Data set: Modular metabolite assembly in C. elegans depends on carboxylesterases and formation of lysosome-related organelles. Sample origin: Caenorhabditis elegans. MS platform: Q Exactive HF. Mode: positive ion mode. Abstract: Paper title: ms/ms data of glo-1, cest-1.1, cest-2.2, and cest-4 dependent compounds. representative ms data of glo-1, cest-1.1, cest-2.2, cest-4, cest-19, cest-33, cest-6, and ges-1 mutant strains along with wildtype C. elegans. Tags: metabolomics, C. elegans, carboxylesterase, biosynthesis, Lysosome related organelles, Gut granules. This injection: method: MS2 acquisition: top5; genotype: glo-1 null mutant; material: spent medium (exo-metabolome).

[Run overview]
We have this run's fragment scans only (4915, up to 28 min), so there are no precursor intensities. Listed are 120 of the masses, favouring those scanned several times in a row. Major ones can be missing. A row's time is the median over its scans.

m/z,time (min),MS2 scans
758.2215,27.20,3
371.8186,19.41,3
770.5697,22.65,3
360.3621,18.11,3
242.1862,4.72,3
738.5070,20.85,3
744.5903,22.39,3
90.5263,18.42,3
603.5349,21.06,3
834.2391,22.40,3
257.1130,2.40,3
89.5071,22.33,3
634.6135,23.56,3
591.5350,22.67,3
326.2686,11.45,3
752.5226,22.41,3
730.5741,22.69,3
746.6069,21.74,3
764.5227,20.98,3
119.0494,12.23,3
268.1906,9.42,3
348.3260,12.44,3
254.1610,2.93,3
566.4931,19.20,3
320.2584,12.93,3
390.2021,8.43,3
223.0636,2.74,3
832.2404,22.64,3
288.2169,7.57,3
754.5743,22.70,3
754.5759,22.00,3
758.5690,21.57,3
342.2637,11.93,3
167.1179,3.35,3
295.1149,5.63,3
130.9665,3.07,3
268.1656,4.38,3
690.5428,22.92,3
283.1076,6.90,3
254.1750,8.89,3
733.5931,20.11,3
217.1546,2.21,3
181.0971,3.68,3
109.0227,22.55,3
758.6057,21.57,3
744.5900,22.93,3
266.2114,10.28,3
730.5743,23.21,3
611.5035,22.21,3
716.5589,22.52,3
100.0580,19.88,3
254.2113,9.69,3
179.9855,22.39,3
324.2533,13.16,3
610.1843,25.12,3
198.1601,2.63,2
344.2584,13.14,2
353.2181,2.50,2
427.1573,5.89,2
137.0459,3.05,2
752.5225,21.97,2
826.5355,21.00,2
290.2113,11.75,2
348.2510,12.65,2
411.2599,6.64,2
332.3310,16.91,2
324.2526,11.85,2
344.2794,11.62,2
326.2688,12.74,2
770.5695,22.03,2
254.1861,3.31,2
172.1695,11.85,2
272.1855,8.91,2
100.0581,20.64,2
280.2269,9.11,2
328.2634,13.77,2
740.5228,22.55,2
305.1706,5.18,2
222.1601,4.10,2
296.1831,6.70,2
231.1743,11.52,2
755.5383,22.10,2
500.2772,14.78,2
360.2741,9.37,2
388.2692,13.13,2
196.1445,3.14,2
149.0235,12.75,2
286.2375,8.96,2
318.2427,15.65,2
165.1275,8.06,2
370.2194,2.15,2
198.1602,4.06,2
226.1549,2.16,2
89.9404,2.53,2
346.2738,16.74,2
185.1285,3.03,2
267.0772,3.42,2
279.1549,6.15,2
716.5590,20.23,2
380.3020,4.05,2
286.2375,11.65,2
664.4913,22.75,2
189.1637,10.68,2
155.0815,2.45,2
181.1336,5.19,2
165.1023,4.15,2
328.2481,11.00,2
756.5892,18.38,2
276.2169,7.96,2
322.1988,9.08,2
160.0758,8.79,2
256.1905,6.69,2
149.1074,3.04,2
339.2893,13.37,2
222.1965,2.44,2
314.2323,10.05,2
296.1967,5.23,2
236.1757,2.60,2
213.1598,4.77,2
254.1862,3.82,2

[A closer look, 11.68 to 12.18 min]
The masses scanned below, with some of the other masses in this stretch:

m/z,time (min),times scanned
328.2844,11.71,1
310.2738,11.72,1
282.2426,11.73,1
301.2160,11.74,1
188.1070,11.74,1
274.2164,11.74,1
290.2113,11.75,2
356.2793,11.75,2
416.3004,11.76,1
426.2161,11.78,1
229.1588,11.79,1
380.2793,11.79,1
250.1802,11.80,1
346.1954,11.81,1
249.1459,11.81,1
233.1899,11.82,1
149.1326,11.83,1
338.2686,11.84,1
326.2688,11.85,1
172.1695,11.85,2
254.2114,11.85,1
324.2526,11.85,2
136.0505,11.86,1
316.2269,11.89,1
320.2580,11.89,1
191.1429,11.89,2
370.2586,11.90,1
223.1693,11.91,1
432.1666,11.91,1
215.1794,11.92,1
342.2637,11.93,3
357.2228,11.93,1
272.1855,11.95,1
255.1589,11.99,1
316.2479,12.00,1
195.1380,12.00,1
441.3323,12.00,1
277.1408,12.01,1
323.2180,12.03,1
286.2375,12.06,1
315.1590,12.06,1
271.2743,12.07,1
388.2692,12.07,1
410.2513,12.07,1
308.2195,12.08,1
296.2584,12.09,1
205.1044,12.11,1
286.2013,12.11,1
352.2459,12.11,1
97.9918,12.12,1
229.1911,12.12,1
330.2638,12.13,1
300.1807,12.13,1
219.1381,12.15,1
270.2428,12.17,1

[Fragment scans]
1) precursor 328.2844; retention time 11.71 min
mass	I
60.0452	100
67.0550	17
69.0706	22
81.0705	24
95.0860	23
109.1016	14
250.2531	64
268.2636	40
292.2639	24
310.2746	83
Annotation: Tentatively the lipid Cer 19:1;O2 (C19H37NO3, [M+H]+).
Peak assignments:
60.0452: C2H6NO+
67.0550: C5H7+
69.0706: C5H9+
81.0705: C6H9+
95.0860: C7H11+
109.1016: C8H13+
250.2531: C17H32N+ (C2H6O3 lost)
292.2639: C19H34NO+ (2 H2O lost)
310.2746: C19H36NO2+ (H2O lost)

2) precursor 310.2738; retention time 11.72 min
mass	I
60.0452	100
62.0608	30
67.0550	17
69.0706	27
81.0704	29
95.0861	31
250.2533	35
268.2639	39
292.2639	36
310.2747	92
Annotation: Ion formula C19H36NO2+; adduct and structure open.
Peak assignments:
60.0452: C2H6NO+
62.0608: C2H8NO+
67.0550: C5H7+
69.0706: C5H9+
81.0704: C6H9+
95.0861: C7H11+
250.2533: C17H32N+ (C2H4O2 lost)
268.2639: C17H34NO+ (C2H2O lost)
292.2639: C19H34NO+ (H2O lost)
310.2747: precursor

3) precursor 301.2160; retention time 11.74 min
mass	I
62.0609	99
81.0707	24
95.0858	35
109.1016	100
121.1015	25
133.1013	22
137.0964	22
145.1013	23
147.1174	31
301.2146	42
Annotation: Low-mass fragments fit 147.1174 C11H15+, 145.1013 C11H13+, 137.0964 C9H13O+, 133.1013 C10H13+, 121.1015 C9H13+, 109.1016 C8H13+, 95.0858 C7H11+, 81.0707 C6H9+.

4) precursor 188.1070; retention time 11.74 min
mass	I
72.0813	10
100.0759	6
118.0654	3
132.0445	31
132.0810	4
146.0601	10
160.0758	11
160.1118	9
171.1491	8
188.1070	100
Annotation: Ion formula C12H14NO+; adduct and structure open.
Candidates for C12H13NO [M+H]+, with the chance of each:
47% 3-(2-methylprop-2-enyl)-1,3-dihydroindol-2-one, C=C(C)CC1C(=O)Nc2ccccc21
5% 2',2'-dimethylspiro[1H-indole-3,1'-cyclopropane]-2-one, CC1(C)CC12C(=O)Nc1ccccc12
48% none of these
Peak assignments:
72.0813: C4H10N+ (C8H4O lost)
100.0759: C5H10NO+ (C7H4 lost)
118.0654: C8H8N+ (C4H6O lost)
132.0445: C8H6NO+ (C4H8 lost)
132.0810: C9H10N+ (C3H4O lost)
146.0601: C9H8NO+ (C3H6 lost)
160.0758: C10H10NO+ (C2H4 lost)
160.1118: C11H14N+ (CO lost)
188.1070: precursor

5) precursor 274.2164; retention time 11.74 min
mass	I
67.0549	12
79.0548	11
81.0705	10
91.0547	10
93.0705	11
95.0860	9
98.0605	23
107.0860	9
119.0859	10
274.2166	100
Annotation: Ion formula C18H28NO+; adduct and structure open.
Peak assignments:
67.0549: C5H7+
79.0548: C6H7+ (C12H21NO lost)
81.0705: C6H9+ (C12H19NO lost)
91.0547: C7H7+ (C11H21NO lost)
93.0705: C7H9+ (C11H19NO lost)
95.0860: C7H11+ (C11H17NO lost)
98.0605: C5H8NO+ (C13H20 lost)
107.0860: C8H11+ (C10H17NO lost)
119.0859: C9H11+ (C9H17NO lost)
274.2166: precursor

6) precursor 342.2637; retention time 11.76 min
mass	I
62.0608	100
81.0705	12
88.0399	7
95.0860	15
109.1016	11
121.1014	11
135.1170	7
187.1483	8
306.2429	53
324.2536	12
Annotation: Ion formula C19H36NO4+; adduct and structure open.
Peak assignments:
62.0608: C2H8NO+
81.0705: C6H9+
88.0399: C3H6NO2+
95.0860: C7H11+
109.1016: C8H13+
121.1014: C9H13+
135.1170: C10H15+
187.1483: C14H19+

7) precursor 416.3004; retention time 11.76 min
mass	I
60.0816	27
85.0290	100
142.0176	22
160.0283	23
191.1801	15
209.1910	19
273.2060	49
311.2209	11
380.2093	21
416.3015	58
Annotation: Level 3: CAR 15:1;O2 | C22H41NO6 | [M+H]+. The places of the oxygens and of any double bond are not determined.
Peak assignments:
60.0816: C3H10N+
85.0290: C4H5O2+
191.1801: C14H23+
209.1910: C14H25O+
416.3015: precursor

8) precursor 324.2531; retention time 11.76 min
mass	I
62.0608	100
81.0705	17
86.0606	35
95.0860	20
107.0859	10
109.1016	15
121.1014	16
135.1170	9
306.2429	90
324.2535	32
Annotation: Ion formula C19H34NO3+; adduct and structure open.
Peak assignments:
62.0608: C2H8NO+
81.0705: C6H9+
86.0606: C4H8NO+
95.0860: C7H11+
107.0859: C8H11+
109.1016: C8H13+
121.1014: C9H13+
135.1170: C10H15+ (C9H19NO3 lost)
324.2535: precursor

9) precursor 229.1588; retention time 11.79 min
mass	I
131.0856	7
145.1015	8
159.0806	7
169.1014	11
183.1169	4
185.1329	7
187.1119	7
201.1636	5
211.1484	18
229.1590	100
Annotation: Ion formula C16H21O+; adduct and structure open.
Peak assignments:
131.0856: C10H11+ (C6H10O lost)
145.1015: C11H13+ (C5H8O lost)
159.0806: C11H11O+ (C5H10 lost)
169.1014: C13H13+ (C3H8O lost)
183.1169: C14H15+ (C2H6O lost)
185.1329: C14H17+ (C2H4O lost)
187.1119: C13H15O+ (C3H6 lost)
211.1484: C16H19+ (H2O lost)
229.1590: precursor

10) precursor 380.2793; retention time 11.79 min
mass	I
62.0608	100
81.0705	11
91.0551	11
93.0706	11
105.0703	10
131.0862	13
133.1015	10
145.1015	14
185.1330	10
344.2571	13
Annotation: C22H38NO4+; most likely C22H37NO4 as [M+H]+. No structure assigned.
Peak assignments:
62.0608: C2H8NO+
81.0705: C6H9+
91.0551: C7H7+
93.0706: C7H9+
105.0703: C8H9+
131.0862: C10H11+
133.1015: C10H13+
145.1015: C11H13+
185.1330: C14H17+

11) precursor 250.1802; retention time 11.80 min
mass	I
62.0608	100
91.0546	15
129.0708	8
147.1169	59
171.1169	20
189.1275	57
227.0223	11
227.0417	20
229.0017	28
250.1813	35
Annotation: Ion formula C15H24NO2+; adduct and structure open.
Peak assignments:
62.0608: C2H8NO+ (C13H16O lost)
91.0546: C7H7+ (C8H17NO2 lost)
129.0708: C10H9+
147.1169: C11H15+ (C4H9NO2 lost)
171.1169: C13H15+
189.1275: C13H17O+ (C2H7NO lost)
250.1813: precursor

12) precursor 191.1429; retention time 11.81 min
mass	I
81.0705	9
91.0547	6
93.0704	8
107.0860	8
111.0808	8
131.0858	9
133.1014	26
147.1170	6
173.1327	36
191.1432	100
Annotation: Ion formula C13H19O+; adduct and structure open.
Peak assignments:
81.0705: C6H9+ (C7H10O lost)
91.0547: C7H7+ (C6H12O lost)
93.0704: C7H9+ (C6H10O lost)
107.0860: C8H11+ (C5H8O lost)
111.0808: C7H11O+ (C6H8 lost)
131.0858: C10H11+ (C3H8O lost)
133.1014: C10H13+ (C3H6O lost)
147.1170: C11H15+ (C2H4O lost)
173.1327: C13H17+ (H2O lost)
191.1432: precursor

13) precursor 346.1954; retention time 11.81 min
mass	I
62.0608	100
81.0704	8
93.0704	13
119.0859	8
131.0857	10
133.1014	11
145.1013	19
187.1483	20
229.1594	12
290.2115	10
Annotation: Ranked ion formulas (unconfirmed): C19H28N3OS+ 0.10. Low-mass fragments fit 145.1013 C11H13+, 133.1014 C10H13+, 131.0857 C10H11+, 119.0859 C9H11+, 93.0704 C7H9+, 81.0704 C6H9+, 62.0608 C2H8NO+.

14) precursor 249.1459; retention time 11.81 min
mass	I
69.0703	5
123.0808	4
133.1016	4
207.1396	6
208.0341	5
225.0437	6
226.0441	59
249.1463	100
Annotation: Low-mass fragments fit 123.0808 C8H11O+, 69.0703 C5H9+.

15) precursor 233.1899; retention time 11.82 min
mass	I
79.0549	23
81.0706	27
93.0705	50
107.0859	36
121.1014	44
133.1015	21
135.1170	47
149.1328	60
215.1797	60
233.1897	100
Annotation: Ion formula C16H25O+; adduct and structure open.
Peak assignments:
79.0549: C6H7+ (C10H18O lost)
81.0706: C6H9+ (C10H16O lost)
93.0705: C7H9+ (C9H16O lost)
107.0859: C8H11+ (C8H14O lost)
121.1014: C9H13+ (C7H12O lost)
133.1015: C10H13+ (C6H12O lost)
135.1170: C10H15+ (C6H10O lost)
149.1328: C11H17+ (C5H8O lost)
215.1797: C16H23+ (H2O lost)
233.1897: precursor

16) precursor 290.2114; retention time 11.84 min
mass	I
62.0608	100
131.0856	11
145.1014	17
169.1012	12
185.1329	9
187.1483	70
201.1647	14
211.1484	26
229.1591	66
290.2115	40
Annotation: Ion formula C18H28NO2+; adduct and structure open.
Peak assignments:
62.0608: C2H8NO+
131.0856: C10H11+ (C8H17NO2 lost)
145.1014: C11H13+ (C7H15NO2 lost)
185.1329: C14H17+ (C4H11NO2 lost)
187.1483: C14H19+ (C4H9NO2 lost)
201.1647: C15H21+ (C3H7NO2 lost)
211.1484: C16H19+
229.1591: C16H21O+ (C2H7NO lost)
290.2115: precursor

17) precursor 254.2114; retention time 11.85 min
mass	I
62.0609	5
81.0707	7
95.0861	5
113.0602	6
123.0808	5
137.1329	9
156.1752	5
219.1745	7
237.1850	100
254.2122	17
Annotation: C15H28NO2+; most likely C15H24O2 as [M+NH4]+. No structure assigned.
Peak assignments:
81.0707: C6H9+ (C9H19NO2 lost)
95.0861: C7H11+ (C8H17NO2 lost)
113.0602: C6H9O2+ (C9H19N lost)
123.0808: C8H11O+ (C7H17NO lost)
137.1329: C10H17+ (C5H11NO2 lost)
156.1752: C10H22N+ (C5H6O2 lost)
219.1745: C15H23O+ (H2O + NH3 lost)
237.1850: C15H25O2+ (NH3 lost)
254.2122: precursor

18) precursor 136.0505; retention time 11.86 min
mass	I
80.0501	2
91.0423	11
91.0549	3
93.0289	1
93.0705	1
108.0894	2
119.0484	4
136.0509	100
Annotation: [M+H]+ of C6H5N3O; best candidate, uncertain: 1-Hydroxybenzotriazole, On1nnc2ccccc21.

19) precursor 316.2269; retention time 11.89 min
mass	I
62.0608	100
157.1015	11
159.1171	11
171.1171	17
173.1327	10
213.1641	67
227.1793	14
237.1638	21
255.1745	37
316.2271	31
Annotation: Ion formula C20H30NO2+; adduct and structure open.
Peak assignments:
62.0608: C2H8NO+
157.1015: C12H13+ (C8H17NO2 lost)
159.1171: C12H15+ (C8H15NO2 lost)
171.1171: C13H15+ (C7H15NO2 lost)
173.1327: C13H17+ (C7H13NO2 lost)
213.1641: C16H21+ (C4H9NO2 lost)
237.1638: C18H21+
255.1745: C18H23O+ (C2H7NO lost)
316.2271: precursor

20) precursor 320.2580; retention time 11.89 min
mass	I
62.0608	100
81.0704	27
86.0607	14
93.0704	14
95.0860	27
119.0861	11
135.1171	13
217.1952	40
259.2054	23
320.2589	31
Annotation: N-acylethanolamine; NAE 18:4; C20H33NO2; [M+H]+. The chain is known only by its carbons and double bonds.
Peak assignments:
62.0608: C2H8NO+
81.0704: C6H9+
86.0607: C4H8NO+
93.0704: C7H9+
95.0860: C7H11+
119.0861: C9H11+
135.1171: C10H15+ (C10H19NO2 lost)
217.1952: C16H25+ (C4H9NO2 lost)
320.2589: precursor

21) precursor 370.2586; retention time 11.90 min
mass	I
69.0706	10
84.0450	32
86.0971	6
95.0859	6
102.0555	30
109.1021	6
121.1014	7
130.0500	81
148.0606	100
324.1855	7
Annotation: C20H36NO5+; most likely C20H35NO5 as [M+H]+. No structure assigned. Likely class: Carboxylic acids and derivatives.
Peak assignments:
69.0706: C5H9+
84.0450: C4H6NO+
86.0971: C5H12N+
95.0859: C7H11+
102.0555: C4H8NO2+
109.1021: C8H13+
121.1014: C9H13+
130.0500: C5H8NO3+
148.0606: C5H10NO4+

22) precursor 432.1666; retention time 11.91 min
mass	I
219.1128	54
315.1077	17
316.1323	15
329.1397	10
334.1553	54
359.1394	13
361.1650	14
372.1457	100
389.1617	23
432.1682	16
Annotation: Mass differences fit HNCO to 389.1617.

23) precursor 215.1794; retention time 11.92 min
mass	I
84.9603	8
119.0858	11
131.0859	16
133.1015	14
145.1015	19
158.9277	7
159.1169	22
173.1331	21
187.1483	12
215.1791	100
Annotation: Ion formula C16H23+; adduct and structure open.
Peak assignments:
119.0858: C9H11+ (C7H12 lost)
131.0859: C10H11+ (C6H12 lost)
133.1015: C10H13+ (C6H10 lost)
145.1015: C11H13+ (C5H10 lost)
159.1169: C12H15+ (C4H8 lost)
173.1331: C13H17+ (C3H6 lost)
187.1483: C14H19+ (C2H4 lost)
215.1791: precursor

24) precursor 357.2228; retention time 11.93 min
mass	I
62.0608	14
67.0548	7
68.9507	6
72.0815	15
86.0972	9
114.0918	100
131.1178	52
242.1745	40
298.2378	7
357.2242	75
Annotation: Low-mass fragments fit 114.0918 C6H12NO+, 86.0972 C5H12N+, 72.0815 C4H10N+, 67.0548 C5H7+, 62.0608 C2H8NO+.

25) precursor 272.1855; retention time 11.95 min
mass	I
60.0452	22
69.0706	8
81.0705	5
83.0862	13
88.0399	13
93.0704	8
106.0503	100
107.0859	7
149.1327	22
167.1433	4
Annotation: C14H26NO4+; most likely C14H25NO4 as [M+H]+. No structure assigned. Likely class: Carboxylic acids and derivatives.
Peak assignments:
60.0452: C2H6NO+
69.0706: C5H9+
81.0705: C6H9+ (C8H17NO4 lost)
83.0862: C6H11+ (C8H15NO4 lost)
88.0399: C3H6NO2+ (C11H20O2 lost)
93.0704: C7H9+ (C7H17NO4 lost)
106.0503: C3H8NO3+ (C11H18O lost)
107.0859: C8H11+ (C6H15NO4 lost)
149.1327: C11H17+ (C3H9NO4 lost)
167.1433: C11H19O+ (C3H7NO3 lost)

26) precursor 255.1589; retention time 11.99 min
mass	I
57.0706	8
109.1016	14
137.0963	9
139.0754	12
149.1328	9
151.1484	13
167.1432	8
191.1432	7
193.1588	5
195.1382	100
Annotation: C14H23O4+; most likely C14H22O4 as [M+H]+. No structure assigned.
Peak assignments:
57.0706: C4H9+ (C10H14O4 lost)
109.1016: C8H13+ (C6H10O4 lost)
137.0963: C9H13O+ (C5H10O3 lost)
139.0754: C8H11O2+ (C6H12O2 lost)
149.1328: C11H17+ (C3H6O4 lost)
151.1484: C11H19+ (C3H4O4 lost)
167.1432: C11H19O+ (C3H4O3 lost)
191.1432: C13H19O+ (CH2O2 + H2O lost)
193.1588: C13H21O+ (CH2O3 lost)
195.1382: C12H19O2+ (C2H4O2 lost)

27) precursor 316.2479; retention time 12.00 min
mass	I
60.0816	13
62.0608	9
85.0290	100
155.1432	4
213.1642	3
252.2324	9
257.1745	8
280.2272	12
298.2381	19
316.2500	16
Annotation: Lipid: CAR 10:0 (C17H33NO4, [M+H]+).
Peak assignments:
60.0816: C3H10N+
62.0608: C2H8NO+
85.0290: C4H5O2+
155.1432: C10H19O+ (C7H15NO3 lost)
252.2324: C16H30NO+ (CH2O2 + H2O lost)
298.2381: C17H32NO3+ (H2O lost)
316.2500: precursor

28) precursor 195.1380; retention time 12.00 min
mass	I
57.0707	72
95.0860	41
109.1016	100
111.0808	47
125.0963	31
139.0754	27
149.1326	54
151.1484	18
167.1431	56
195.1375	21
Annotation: Ion formula C12H19O2+; adduct and structure open.
Peak assignments:
57.0707: C4H9+ (C8H10O2 lost)
95.0860: C7H11+ (C5H8O2 lost)
109.1016: C8H13+ (C4H6O2 lost)
111.0808: C7H11O+ (C5H8O lost)
125.0963: C8H13O+ (C4H6O lost)
139.0754: C8H11O2+ (C4H8 lost)
149.1326: C11H17+ (CH2O2 lost)
151.1484: C11H19+ (CO2 lost)
167.1431: C11H19O+ (CO lost)
195.1375: precursor

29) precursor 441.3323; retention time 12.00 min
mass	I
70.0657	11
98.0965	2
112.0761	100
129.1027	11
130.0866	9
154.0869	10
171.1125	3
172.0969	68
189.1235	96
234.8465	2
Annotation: Low-mass fragments fit 154.0869 C8H12NO2+, 130.0866 C6H12NO2+, 129.1027 C6H13N2O+, 112.0761 C6H10NO+, 70.0657 C4H8N+.

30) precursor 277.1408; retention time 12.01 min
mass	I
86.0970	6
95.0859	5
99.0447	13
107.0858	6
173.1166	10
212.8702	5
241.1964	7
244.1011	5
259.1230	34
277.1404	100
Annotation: Appears at about the same time as scan 26, and the two masses fit one molecule, C14H22O4, as [M+H]+ there and [M+Na]+ here. Going by this scan only: Low-mass fragments fit 107.0858 C8H11+, 99.0447 C5H7O2+, 95.0859 C7H11+, 86.0970 C5H12N+. Commonly read as 86.0970 (leucine or isoleucine immonium), though other structures fit.

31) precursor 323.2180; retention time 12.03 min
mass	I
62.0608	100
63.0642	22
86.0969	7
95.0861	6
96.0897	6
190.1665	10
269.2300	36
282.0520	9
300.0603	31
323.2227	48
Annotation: Low-mass fragments fit 95.0861 C7H11+, 86.0969 C5H12N+, 62.0608 C2H8NO+.

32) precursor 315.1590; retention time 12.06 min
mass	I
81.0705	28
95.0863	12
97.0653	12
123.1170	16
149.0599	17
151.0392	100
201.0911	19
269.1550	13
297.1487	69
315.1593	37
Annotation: Ion formula C19H23O4+; adduct and structure open.
Candidates for C19H24O5 [M+H-H2O]+, with the chance of each:
19% CC(=CCc1cc(C(=O)O)ccc1O)CCC=C(C)CCC(=O)O (in silico)
81% none of these
Peak assignments:
81.0705: C6H9+
95.0863: C7H11+
97.0653: C6H9O+
123.1170: C9H15+ (C10H8O4 lost)
149.0599: C9H9O2+ (C10H14O2 lost)
151.0392: C8H7O3+ (C11H16O lost)
201.0911: C13H13O2+ (C6H10O2 lost)
269.1550: C18H21O2+ (CH2O2 lost)
315.1593: precursor

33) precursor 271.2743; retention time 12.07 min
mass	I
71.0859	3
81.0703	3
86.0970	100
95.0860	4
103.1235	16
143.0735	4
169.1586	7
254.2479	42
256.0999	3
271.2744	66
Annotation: C16H35N2O+; most likely C16H34N2O as [M+H]+. No structure assigned. Likely class: Fatty Acyls.
Candidates for C16H34N2O [M+H]+, with the chance of each:
13% CCCCCCCCCCC(=O)NCCCCCN (in silico)
87% none of these
Peak assignments:
86.0970: C5H12N+ (C11H23NO lost)
95.0860: C7H11+
103.1235: C5H15N2+ (C11H20O lost)
169.1586: C11H21O+ (C5H14N2 lost)
254.2479: C16H32NO+ (NH3 lost)
271.2744: precursor

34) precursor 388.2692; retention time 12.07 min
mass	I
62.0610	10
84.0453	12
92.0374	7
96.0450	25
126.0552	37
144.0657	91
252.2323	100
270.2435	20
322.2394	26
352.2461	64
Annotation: Low-mass fragments fit 144.0657 C6H10NO3+, 126.0552 C6H8NO2+, 96.0450 C5H6NO+.

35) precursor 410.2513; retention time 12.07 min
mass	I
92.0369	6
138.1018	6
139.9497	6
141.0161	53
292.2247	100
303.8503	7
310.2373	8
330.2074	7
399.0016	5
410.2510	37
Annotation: Ion formula C20H37NNaO6+; adduct and structure open. Another ion of the same compound would help confirm this.
Peak assignments:
141.0161: C4H6NaO4+
310.2373: C16H33NNaO3+ (C4H4O3 lost)
410.2510: precursor

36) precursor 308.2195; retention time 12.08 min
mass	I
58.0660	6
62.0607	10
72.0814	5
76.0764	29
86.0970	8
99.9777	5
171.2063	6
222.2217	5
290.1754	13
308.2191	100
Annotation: Low-mass fragments fit 86.0970 C5H12N+, 76.0764 C3H10NO+, 72.0814 C4H10N+, 62.0607 C2H8NO+. Commonly read as 86.0970 (leucine or isoleucine immonium), though other structures fit.

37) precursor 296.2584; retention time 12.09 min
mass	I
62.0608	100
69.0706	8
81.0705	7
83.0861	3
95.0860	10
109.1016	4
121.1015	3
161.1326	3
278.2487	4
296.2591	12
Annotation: Fragments are those of a N-acylethanolamine. Mass fits NAE 16:2, C18H33NO2, as [M+H]+. The chain is known only by its carbons and double bonds.
Peak assignments:
62.0608: C2H8NO+
69.0706: C5H9+
81.0705: C6H9+
95.0860: C7H11+
109.1016: C8H13+ (C10H21NO2 lost)
296.2591: precursor

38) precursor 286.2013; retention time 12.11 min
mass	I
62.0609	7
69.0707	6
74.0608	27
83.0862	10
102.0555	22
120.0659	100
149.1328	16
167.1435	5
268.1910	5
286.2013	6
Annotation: Ion formula C15H28NO4+; adduct and structure open. Likely class: Carboxylic acids and derivatives.
Peak assignments:
62.0609: C2H8NO+
69.0707: C5H9+
74.0608: C3H8NO+
83.0862: C6H11+
102.0555: C4H8NO2+ (C11H20O2 lost)
120.0659: C4H10NO3+ (C11H18O lost)
149.1328: C11H17+ (C4H11NO4 lost)
167.1435: C11H19O+ (C4H9NO3 lost)
268.1910: C15H26NO3+ (H2O lost)
286.2013: precursor

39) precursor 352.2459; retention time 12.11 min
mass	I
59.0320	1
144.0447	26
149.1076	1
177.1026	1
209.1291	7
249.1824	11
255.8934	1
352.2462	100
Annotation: Ion formula C18H35NNaO4+; adduct and structure open. Another ion of the same compound would help confirm this.

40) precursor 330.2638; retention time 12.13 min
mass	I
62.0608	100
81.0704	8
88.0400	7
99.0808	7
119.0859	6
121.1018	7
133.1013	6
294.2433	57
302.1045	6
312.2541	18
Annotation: Tentatively the lipid NAE 16:1;O2 (C18H35NO4, [M+H]+).
Peak assignments:
62.0608: C2H8NO+
81.0704: C6H9+
88.0400: C3H6NO2+
99.0808: C6H11O+
119.0859: C9H11+
121.1018: C9H13+
133.1013: C10H13+
294.2433: C18H32NO2+ (2 H2O lost)
312.2541: C18H34NO3+ (H2O lost)

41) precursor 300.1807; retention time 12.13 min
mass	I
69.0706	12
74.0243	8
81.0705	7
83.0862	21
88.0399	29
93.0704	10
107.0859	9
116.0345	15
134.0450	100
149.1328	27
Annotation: Ion formula C15H26NO5+; adduct and structure open. Likely class: Carboxylic acids and derivatives.
Peak assignments:
69.0706: C5H9+
74.0243: C2H4NO2+
81.0705: C6H9+
83.0862: C6H11+
88.0399: C3H6NO2+
93.0704: C7H9+
107.0859: C8H11+ (C7H15NO5 lost)
116.0345: C4H6NO3+ (C11H20O2 lost)
134.0450: C4H8NO4+ (C11H18O lost)
149.1328: C11H17+ (C4H9NO5 lost)

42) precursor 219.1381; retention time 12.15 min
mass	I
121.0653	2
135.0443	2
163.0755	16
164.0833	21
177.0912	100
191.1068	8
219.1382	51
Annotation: Ion formula C14H19O2+; adduct and structure open.
Candidates for C14H18O2 [M+H]+, with the chance of each:
12% 2,2,7,7-tetramethyl-3,6-dihydrofuro[3,2-g][1]benzofuran, CC1(C)Cc2ccc3c(c2O1)OC(C)(C)C3
5% 3,8-dimethyl-2,3,4,7,8,9-hexahydropyrano[2,3-g]chromene, CC1COc2cc3c(cc2C1)OCC(C)C3
4% 2,2-dimethyl-7-(2-methylprop-2-enoxy)-3H-1-benzofuran, C=C(C)COc1cccc2c1OC(C)(C)C2
79% none of these
Peak assignments:
163.0755: C10H11O2+ (C4H8 lost)
164.0833: C10H12O2+•
177.0912: C11H13O2+ (C3H6 lost)
191.1068: C12H15O2+ (C2H4 lost)
219.1382: precursor

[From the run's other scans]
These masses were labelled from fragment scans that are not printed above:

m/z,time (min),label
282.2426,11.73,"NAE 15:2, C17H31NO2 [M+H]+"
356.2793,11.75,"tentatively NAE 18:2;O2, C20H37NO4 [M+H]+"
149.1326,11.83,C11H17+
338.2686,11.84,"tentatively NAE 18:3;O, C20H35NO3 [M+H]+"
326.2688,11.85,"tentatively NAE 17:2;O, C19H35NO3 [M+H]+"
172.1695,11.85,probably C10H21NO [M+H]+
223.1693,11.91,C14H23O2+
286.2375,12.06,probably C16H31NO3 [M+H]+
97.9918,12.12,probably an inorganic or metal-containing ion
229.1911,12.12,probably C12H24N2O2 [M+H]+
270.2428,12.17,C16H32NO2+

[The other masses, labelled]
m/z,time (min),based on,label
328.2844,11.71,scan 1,"tentatively Cer 19:1;O2, C19H37NO3 [M+H]+"
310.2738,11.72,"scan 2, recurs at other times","C19H36NO2+ (perhaps background, or a peak's tail)"
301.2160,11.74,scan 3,not assigned
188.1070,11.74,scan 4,C12H14NO+
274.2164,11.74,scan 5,C18H28NO+
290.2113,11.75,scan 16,C18H28NO2+
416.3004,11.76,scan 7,"CAR 15:1;O2, C22H41NO6 [M+H]+"
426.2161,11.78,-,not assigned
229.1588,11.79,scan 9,C16H21O+
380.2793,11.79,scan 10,probably C22H37NO4 [M+H]+
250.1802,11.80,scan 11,C15H24NO2+
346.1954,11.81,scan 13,not assigned
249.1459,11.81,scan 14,not assigned
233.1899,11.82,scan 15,C16H25O+
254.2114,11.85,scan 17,probably C15H24O2 [M+NH4]+
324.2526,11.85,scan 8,C19H34NO3+
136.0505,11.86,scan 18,"tentatively 1-Hydroxybenzotriazole, C6H5N3O [M+H]+"
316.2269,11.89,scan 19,C20H30NO2+
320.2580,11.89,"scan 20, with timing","NAE 18:4, C20H33NO2 [M+H]+, though it may just be [M+H-H2O]+ of the molecule that gives 338.2686 (tentatively NAE 18:3;O)"
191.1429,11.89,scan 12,C13H19O+
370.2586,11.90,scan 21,probably C20H35NO5 [M+H]+
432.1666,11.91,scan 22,not assigned
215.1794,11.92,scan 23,C16H23+
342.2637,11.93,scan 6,C19H36NO4+
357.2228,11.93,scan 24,not assigned
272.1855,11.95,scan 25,probably C14H25NO4 [M+H]+
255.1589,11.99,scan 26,probably C14H22O4 [M+H]+
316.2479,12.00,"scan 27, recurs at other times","CAR 10:0, C17H33NO4 [M+H]+ (perhaps background, or a peak's tail)"
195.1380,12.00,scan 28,C12H19O2+
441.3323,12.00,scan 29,not assigned
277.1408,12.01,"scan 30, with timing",probably [M+Na]+ of the molecule that gives 255.1589 (C14H22O4)
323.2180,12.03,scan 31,not assigned
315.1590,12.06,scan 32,C19H23O4+
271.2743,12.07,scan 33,probably C16H34N2O [M+H]+
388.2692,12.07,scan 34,not assigned
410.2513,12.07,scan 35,probably C20H37NNaO6+
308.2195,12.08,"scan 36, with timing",probably [M+Na]+ of the molecule that gives 286.2375 (C16H31NO3)
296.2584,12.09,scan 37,"NAE 16:2, C18H33NO2 [M+H]+"
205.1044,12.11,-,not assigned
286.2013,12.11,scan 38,C15H28NO4+
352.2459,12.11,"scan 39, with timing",probably [M+Na]+ of the molecule that gives 330.2638 (tentatively NAE 16:1;O2)
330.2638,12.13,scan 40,"tentatively NAE 16:1;O2, C18H35NO4 [M+H]+"
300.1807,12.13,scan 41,C15H26NO5+
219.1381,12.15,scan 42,C14H19O2+

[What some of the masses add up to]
- At 11.99 min, 2 masses probably come from one molecule, C14H22O4: 255.1589 [M+H]+ and 277.1408 [M+Na]+.
- At 12.06 min, 2 masses probably come from one molecule, C16H31NO3: 286.2375 [M+H]+ and 308.2195 [M+Na]+.
- At 12.13 min, 2 masses probably come from one molecule, tentatively NAE 16:1;O2 (C18H35NO4): 330.2638 [M+H]+ and 352.2459 [M+Na]+.